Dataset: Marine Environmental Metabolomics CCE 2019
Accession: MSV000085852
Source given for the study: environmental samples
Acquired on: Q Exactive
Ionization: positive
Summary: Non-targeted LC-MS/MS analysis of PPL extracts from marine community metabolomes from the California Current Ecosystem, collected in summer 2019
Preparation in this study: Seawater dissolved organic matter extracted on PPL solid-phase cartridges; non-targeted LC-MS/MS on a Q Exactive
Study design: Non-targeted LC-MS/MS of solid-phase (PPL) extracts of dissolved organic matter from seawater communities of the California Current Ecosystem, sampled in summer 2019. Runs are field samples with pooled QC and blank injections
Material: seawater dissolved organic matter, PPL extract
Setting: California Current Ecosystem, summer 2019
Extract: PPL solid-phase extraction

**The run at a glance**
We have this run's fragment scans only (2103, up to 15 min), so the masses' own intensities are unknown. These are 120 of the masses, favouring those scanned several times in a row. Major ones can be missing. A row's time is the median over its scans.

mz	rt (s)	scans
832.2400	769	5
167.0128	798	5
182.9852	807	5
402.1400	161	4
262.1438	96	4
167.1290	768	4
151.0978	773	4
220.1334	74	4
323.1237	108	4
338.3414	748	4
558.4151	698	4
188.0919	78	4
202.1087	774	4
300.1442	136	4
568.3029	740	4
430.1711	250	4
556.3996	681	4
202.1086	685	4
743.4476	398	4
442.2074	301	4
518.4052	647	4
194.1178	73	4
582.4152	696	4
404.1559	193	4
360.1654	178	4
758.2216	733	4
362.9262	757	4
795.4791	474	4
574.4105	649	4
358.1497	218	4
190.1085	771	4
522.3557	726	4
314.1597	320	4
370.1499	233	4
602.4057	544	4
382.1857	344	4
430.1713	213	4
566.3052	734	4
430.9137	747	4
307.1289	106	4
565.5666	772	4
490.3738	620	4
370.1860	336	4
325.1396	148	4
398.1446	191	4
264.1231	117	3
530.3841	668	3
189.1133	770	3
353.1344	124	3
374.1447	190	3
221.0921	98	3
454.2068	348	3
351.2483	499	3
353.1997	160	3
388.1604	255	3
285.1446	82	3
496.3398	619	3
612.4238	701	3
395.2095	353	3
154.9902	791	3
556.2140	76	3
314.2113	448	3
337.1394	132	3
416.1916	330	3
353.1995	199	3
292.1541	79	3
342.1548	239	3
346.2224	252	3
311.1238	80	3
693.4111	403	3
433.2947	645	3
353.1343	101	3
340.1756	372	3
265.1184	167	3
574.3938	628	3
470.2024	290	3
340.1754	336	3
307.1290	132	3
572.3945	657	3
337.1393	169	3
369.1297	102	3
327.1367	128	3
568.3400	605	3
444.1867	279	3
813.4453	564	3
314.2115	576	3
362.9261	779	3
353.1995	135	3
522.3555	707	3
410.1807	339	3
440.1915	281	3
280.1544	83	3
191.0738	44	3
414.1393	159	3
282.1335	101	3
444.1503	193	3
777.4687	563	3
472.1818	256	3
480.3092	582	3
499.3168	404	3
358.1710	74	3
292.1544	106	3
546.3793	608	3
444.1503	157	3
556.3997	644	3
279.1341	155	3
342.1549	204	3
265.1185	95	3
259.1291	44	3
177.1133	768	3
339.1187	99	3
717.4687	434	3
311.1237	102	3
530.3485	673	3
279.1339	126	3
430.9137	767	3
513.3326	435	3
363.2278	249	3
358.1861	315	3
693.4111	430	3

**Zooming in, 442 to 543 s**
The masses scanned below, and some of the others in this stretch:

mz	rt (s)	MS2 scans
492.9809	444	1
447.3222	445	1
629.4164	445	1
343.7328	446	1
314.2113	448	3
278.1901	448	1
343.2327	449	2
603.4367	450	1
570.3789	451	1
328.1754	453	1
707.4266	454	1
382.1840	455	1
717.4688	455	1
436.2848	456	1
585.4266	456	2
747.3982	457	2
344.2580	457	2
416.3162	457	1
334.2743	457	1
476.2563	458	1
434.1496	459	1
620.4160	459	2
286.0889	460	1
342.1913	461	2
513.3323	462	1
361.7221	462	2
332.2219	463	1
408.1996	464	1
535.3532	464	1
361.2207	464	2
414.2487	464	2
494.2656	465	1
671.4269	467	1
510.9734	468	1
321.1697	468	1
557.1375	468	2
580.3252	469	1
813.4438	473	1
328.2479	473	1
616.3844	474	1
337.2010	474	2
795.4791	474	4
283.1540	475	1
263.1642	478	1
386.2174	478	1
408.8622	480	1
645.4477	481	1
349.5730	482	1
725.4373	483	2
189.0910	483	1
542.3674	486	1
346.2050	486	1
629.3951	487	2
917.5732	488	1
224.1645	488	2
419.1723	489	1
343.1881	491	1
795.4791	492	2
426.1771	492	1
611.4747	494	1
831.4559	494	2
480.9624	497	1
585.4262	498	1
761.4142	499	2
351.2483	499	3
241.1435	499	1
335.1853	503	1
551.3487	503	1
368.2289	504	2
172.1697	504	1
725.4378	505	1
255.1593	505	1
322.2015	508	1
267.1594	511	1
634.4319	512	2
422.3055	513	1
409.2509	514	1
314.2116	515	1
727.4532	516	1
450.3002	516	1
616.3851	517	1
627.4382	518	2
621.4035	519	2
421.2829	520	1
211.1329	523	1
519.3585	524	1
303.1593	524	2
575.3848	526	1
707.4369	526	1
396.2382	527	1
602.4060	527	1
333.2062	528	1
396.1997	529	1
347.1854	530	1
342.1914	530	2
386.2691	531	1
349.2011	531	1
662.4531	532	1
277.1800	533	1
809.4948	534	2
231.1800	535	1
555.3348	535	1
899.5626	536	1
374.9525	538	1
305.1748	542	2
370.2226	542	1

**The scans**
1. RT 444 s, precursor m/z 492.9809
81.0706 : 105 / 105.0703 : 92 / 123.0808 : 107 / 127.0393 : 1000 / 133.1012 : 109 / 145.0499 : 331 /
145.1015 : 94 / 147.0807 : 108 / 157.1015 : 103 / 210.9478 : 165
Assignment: Small ions: 157.1015 C12H13+, 127.0393 C6H7O3+, 123.0808 C8H11O+, 105.0703 C8H9+, 81.0706 C6H9+.

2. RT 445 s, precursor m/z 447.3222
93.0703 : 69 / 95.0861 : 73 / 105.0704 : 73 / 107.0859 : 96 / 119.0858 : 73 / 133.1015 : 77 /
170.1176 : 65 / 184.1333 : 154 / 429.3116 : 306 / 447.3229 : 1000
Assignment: Composition C26H43N2O4+; not identified further. Estimated probability 1.00.

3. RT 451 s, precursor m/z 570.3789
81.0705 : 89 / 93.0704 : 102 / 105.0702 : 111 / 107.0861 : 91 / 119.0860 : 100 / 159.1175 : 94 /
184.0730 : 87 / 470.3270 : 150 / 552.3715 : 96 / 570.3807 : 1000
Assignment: Precursor ion composition C34H52NO6+; no structure assigned.

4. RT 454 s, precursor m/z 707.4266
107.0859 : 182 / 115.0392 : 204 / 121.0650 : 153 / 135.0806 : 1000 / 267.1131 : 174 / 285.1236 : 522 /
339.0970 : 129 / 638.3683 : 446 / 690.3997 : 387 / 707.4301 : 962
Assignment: Small ions: 135.0806 C9H11O+, 121.0650 C8H9O+, 115.0392 C5H7O3+, 107.0859 C8H11+. Candidate ion formulas, none certain: C33H63N4O10S+, score 0.08.

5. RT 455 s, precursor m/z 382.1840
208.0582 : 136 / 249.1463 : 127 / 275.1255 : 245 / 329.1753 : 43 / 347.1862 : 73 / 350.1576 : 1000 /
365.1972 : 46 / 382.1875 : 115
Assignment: Candidate ion formulas, none certain: C17H29NNaO7+, score 0.47.

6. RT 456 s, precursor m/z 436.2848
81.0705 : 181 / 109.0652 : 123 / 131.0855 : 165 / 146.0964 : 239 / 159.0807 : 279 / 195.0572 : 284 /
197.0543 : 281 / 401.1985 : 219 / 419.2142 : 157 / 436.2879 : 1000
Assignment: Small ions: 131.0855 C10H11+, 109.0652 C7H9O+, 81.0705 C6H9+.

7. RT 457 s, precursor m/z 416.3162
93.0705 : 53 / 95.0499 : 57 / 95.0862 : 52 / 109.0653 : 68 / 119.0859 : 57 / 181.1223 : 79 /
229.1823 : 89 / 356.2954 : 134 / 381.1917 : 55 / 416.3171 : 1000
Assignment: Composition C26H42NO3+; not identified further. Estimated probability 0.91.

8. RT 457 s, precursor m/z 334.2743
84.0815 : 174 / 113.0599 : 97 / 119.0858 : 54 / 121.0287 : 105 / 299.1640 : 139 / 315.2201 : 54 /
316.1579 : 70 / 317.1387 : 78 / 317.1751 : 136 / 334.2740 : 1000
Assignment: Tentative composition C21H36NO2+. Estimated probability 0.87.
Structure candidates, most likely first:
pregnenolone, CC(=O)C1CCC2C3CC=C4CC(O)CCC4(C)C3CCC12C as [M+NH4]+ 0.25
Cyclopregnol, CC(=O)C1CCC2C3CC(O)C45CC4CCC5(C)C3CCC12C as [M+NH4]+ 0.04
CNC(O)C1CCC2C3CC=C4CC(O)CCC4(C)C3CCC12C as [M+H]+ 0.03
other 0.68

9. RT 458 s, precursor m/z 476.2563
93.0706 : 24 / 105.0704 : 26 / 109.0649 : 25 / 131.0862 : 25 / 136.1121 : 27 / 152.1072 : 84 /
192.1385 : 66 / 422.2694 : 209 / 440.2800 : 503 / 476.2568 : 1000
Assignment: Small ions: 152.1072 C9H14NO+, 136.1121 C9H14N+, 131.0862 C10H11+, 109.0649 C7H9O+, 105.0704 C8H9+.

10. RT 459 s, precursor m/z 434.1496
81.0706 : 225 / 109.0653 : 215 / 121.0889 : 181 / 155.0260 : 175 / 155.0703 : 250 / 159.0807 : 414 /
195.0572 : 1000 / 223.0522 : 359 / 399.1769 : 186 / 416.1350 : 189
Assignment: Formula C17H17F2N9O3 ([M+H]+), rings plus double bonds: 13. No structure assigned.

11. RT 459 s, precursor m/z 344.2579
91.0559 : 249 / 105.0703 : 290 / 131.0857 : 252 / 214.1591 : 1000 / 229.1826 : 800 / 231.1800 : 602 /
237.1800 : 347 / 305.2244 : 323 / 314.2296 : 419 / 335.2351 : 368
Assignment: Composition C22H34NO2+; not identified further. This scan alone may not settle the call.

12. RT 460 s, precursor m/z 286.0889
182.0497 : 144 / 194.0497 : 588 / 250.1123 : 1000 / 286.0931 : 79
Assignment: Mass differences fit HCl to 250.1123. Likely formula C11H16ClN5S ([M+H]+, ion C11H17ClN5S+). Estimated probability 0.73.

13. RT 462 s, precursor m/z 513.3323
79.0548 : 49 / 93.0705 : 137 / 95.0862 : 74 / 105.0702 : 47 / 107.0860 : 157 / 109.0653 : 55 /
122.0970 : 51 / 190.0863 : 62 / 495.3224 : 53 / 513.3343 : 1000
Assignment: Tentative composition C30H45N2O5+. Estimated probability 0.82.

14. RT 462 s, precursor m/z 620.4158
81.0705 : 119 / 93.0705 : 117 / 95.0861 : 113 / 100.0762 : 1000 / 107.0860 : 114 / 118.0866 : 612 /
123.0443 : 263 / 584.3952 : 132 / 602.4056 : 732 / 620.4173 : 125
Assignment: Composition C35H58NO8+; not identified further. Estimated probability 0.94.

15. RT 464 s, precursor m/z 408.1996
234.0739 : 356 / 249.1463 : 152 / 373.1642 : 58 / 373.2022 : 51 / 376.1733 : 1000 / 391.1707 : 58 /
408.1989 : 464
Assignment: Candidate ion formulas, none certain: C19H31NNaO7+, score 0.20.

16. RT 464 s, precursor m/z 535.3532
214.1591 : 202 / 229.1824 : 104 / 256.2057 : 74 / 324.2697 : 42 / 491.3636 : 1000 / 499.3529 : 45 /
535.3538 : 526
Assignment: Tentative composition C33H47N2O4+. Estimated probability 0.85.

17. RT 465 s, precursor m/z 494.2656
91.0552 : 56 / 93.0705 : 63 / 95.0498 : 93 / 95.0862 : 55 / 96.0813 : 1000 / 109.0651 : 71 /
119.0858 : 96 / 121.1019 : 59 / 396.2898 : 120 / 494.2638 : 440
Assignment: Mass differences fit H3PO4 to 396.2898. Small ions: 119.0858 C9H11+, 109.0651 C7H9O+, 96.0813 C6H10N+, 95.0498 C6H7O+, 93.0705 C7H9+. Candidate ion formulas, none certain: C26H41NO6P+, score 0.14.

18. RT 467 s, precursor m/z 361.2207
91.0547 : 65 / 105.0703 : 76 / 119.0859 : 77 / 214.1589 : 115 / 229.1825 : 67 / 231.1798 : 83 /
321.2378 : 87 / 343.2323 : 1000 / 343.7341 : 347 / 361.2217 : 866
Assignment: Small ions: 119.0859 C9H11+, 105.0703 C8H9+, 91.0547 C7H7+.

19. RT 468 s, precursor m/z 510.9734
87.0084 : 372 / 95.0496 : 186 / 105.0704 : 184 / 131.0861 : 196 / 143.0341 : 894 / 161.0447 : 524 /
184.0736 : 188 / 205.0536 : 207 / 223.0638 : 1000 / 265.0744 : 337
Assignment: Small ions: 131.0861 C10H11+, 105.0704 C8H9+, 95.0496 C6H7O+, 87.0084 C3H3O3+.

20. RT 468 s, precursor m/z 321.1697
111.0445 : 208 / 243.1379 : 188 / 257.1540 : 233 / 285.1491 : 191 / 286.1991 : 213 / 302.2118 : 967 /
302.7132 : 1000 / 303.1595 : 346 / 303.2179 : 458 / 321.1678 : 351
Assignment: Mass differences fit H2O to 303.1595, 2 H2O to 285.1491, CH2O2 + H2O to 257.1540. Likely formula C18H24O5 ([M+H]+, ion C18H25O5+). Estimated probability 0.83.

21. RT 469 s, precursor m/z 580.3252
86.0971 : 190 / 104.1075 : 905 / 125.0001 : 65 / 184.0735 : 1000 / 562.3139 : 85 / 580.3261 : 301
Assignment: Small ions: 104.1075 C5H14NO+, 86.0971 C5H12N+. Candidate ion formulas, none certain: C27H51NO10P+, score 0.81; C32H47NNaO7+, score 0.14. The first would be C27H50NO10P as [M+H]+.

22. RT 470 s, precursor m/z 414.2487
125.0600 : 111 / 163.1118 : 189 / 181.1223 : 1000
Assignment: Likely formula C21H32O7 ([M+NH4]+, ion C21H36NO7+). Estimated probability 0.74.

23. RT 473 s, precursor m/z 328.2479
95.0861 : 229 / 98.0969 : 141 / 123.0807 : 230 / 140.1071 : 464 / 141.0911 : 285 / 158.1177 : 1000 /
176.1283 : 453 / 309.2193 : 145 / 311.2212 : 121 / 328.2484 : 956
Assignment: Composition C18H34NO4+; not identified further. Estimated probability 1.00.

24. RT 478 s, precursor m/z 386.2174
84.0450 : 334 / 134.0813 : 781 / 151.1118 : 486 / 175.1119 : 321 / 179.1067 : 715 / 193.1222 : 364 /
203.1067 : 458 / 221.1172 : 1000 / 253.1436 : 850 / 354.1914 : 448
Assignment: Composition C19H32NO7+; not identified further. Estimated probability 0.91.

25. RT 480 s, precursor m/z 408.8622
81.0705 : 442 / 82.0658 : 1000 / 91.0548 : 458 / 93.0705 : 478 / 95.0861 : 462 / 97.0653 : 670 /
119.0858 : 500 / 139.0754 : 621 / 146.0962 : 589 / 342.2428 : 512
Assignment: Small ions: 119.0858 C9H11+, 97.0653 C6H9O+, 95.0861 C7H11+, 93.0705 C7H9+, 82.0658 C5H8N+.

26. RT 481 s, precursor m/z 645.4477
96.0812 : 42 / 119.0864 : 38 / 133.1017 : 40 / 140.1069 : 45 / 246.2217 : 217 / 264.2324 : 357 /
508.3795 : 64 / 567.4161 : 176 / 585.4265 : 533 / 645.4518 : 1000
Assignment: Composition C37H61N2O7+; not identified further. Estimated probability 0.96.

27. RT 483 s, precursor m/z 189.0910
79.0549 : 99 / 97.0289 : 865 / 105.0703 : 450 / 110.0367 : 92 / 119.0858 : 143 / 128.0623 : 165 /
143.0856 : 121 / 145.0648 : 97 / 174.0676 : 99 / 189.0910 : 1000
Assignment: Composition C12H13O2+; not identified further. Estimated probability 1.00.

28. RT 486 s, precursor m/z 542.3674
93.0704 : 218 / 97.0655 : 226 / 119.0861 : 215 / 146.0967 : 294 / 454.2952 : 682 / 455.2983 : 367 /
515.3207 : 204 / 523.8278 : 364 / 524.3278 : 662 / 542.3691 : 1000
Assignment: Small ions: 146.0967 C10H12N+, 119.0861 C9H11+, 97.0655 C6H9O+, 93.0704 C7H9+.

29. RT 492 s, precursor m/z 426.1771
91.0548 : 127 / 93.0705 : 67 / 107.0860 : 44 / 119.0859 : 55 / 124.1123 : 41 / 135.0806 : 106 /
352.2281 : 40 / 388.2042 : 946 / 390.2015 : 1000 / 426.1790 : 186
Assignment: Mass differences fit HCl to 390.2015. Small ions: 135.0806 C9H11O+, 119.0859 C9H11+, 93.0705 C7H9+, 91.0548 C7H7+.

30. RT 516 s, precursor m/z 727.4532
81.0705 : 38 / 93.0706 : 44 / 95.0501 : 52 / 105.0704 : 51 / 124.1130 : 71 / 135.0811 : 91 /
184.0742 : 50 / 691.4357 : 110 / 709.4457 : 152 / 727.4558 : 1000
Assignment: Mass differences fit H2O to 709.4457, 2 H2O to 691.4357. Small ions: 135.0811 C9H11O+, 124.1130 C8H14N+, 105.0704 C8H9+, 93.0706 C7H9+, 81.0705 C6H9+.

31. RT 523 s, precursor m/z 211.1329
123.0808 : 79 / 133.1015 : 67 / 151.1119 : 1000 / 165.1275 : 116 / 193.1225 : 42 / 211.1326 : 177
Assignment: Likely formula C12H18O3 ([M+H]+, ion C12H19O3+). Estimated probability 0.92.
Structure candidates for C12H18O3 [M+H]+, most likely first:
Jasmonic acid, CCC=CCC1C(=O)CCC1CC(=O)O 0.21
CCCc1oc(CCC(=O)O)c(C)c1C (in silico) 0.09
other 0.70

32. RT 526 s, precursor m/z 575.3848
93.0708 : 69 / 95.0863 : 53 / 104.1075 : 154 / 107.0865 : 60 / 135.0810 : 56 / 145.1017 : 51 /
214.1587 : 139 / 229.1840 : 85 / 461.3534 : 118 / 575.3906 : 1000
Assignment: Small ions: 135.0810 C9H11O+, 104.1075 C5H14NO+, 95.0863 C7H11+, 93.0708 C7H9+.

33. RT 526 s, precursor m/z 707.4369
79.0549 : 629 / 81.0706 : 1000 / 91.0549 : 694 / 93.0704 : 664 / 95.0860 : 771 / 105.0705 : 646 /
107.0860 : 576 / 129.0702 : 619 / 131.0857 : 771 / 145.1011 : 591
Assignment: Small ions: 131.0857 C10H11+, 95.0860 C7H11+, 93.0704 C7H9+, 91.0549 C7H7+, 81.0706 C6H9+. Candidate ion formulas, none certain: C39H63O11+, score 0.69. The first would be C39H62O11 as [M+H]+.

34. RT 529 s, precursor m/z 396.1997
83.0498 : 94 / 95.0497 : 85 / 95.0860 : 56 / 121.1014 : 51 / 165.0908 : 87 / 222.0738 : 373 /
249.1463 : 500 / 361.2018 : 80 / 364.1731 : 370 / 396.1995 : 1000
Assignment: Small ions: 121.1014 C9H13+, 95.0860 C7H11+, 95.0497 C6H7O+, 83.0498 C5H7O+.

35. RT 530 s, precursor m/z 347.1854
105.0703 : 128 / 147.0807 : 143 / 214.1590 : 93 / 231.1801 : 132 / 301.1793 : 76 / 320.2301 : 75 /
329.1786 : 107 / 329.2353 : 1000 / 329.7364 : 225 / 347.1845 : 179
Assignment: Composition C20H27O5+; not identified further. This scan alone may not settle the call. Much of the strong signal is not assigned to this ion.

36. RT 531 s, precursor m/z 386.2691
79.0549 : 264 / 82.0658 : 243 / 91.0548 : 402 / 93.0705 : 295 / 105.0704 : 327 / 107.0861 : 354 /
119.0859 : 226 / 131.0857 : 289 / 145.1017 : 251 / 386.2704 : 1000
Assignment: Composition C24H36NO3+; not identified further. Estimated probability 1.00.

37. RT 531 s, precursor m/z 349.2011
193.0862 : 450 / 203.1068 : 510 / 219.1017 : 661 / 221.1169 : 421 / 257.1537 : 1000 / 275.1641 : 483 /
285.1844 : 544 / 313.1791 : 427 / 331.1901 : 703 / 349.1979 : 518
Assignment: Not annotated.

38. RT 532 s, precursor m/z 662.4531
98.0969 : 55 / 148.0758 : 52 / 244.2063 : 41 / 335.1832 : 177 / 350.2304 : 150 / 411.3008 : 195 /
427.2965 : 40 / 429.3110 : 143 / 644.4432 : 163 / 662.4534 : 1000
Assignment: Tentative composition C40H60N3O5+. This scan alone may not settle the call. Estimated probability 0.79.

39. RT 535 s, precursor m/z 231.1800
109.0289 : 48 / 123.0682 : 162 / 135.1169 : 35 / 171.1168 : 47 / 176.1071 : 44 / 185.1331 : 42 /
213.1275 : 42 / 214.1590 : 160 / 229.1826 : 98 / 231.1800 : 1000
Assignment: Unassigned.

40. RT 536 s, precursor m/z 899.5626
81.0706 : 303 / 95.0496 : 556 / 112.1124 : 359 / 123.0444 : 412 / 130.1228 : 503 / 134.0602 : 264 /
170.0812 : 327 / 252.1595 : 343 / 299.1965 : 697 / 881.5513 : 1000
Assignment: Tentative composition C50H79N2O12+. Estimated probability 0.61.

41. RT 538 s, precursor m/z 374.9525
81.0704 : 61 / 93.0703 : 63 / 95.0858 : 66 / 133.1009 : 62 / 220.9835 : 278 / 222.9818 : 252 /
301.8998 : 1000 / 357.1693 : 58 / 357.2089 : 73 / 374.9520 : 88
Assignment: Small ions: 95.0858 C7H11+, 93.0703 C7H9+, 81.0704 C6H9+.

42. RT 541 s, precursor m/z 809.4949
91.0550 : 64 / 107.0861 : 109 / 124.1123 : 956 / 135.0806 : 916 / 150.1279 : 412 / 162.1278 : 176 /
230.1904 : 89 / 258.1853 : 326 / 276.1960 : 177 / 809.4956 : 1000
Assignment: Small ions: 162.1278 C11H16N+, 150.1279 C10H16N+, 135.0806 C9H11O+, 124.1123 C8H14N+, 107.0861 C8H11+.

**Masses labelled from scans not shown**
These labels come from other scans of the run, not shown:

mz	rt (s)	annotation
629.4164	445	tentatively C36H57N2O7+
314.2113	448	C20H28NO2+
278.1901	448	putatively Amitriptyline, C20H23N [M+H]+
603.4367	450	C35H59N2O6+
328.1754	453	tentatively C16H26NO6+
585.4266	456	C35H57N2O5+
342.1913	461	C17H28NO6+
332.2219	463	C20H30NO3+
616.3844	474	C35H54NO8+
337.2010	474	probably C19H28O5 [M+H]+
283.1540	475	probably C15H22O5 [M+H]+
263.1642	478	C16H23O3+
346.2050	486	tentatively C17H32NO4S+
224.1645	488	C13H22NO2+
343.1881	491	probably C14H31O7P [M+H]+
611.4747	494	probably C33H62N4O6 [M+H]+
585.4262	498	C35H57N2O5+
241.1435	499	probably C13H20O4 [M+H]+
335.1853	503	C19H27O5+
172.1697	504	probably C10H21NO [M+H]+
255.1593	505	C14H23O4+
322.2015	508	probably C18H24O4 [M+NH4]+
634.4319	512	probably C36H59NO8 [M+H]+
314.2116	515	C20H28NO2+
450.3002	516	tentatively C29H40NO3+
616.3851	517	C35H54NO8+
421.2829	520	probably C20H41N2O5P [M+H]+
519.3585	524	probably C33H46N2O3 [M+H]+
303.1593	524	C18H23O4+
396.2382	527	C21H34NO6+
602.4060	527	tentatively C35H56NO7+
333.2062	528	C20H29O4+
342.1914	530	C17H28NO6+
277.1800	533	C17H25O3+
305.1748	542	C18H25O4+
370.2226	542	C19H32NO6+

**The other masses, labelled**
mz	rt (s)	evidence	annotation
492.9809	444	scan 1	unassigned
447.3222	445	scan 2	C26H43N2O4+
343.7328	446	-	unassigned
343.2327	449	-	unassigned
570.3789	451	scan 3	C34H52NO6+
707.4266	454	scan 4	unassigned
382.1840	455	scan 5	unassigned
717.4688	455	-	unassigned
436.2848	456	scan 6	unassigned
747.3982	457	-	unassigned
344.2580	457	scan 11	probably C22H34NO2+
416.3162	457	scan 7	C26H42NO3+
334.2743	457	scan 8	tentatively C21H36NO2+
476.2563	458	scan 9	unassigned
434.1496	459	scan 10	probably C17H17F2N9O3 [M+H]+
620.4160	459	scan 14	C35H58NO8+
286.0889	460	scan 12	probably C11H16ClN5S [M+H]+
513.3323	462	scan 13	tentatively C30H45N2O5+
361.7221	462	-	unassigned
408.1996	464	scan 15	unassigned
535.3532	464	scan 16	tentatively C33H47N2O4+
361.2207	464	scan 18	unassigned
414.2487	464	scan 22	probably C21H32O7 [M+NH4]+
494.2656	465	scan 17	unassigned
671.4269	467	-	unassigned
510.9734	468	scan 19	unassigned
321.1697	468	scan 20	probably C18H24O5 [M+H]+
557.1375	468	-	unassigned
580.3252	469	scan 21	unassigned
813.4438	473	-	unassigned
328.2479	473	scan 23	C18H34NO4+
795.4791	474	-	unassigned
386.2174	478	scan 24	C19H32NO7+
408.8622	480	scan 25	unassigned
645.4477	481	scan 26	C37H61N2O7+
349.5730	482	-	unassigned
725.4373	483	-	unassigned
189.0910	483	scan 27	C12H13O2+
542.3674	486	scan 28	unassigned
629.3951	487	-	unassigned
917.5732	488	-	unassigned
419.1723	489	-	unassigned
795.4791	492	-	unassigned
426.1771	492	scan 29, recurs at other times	unassigned (perhaps background, or a peak's tail)
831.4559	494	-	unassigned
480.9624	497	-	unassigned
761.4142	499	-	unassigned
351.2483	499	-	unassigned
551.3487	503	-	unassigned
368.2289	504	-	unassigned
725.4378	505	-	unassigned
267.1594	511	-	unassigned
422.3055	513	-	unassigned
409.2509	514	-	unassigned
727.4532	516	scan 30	unassigned
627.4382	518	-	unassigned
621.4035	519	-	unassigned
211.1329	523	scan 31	probably C12H18O3 [M+H]+
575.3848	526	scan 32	unassigned
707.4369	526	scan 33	unassigned
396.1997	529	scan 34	unassigned
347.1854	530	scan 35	probably C20H27O5+ (the spectrum may be mixed)
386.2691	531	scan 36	C24H36NO3+
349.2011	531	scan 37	unassigned
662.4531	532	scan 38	tentatively C40H60N3O5+
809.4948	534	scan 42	unassigned
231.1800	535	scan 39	unassigned
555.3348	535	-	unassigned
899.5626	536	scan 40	tentatively C50H79N2O12+
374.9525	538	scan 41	unassigned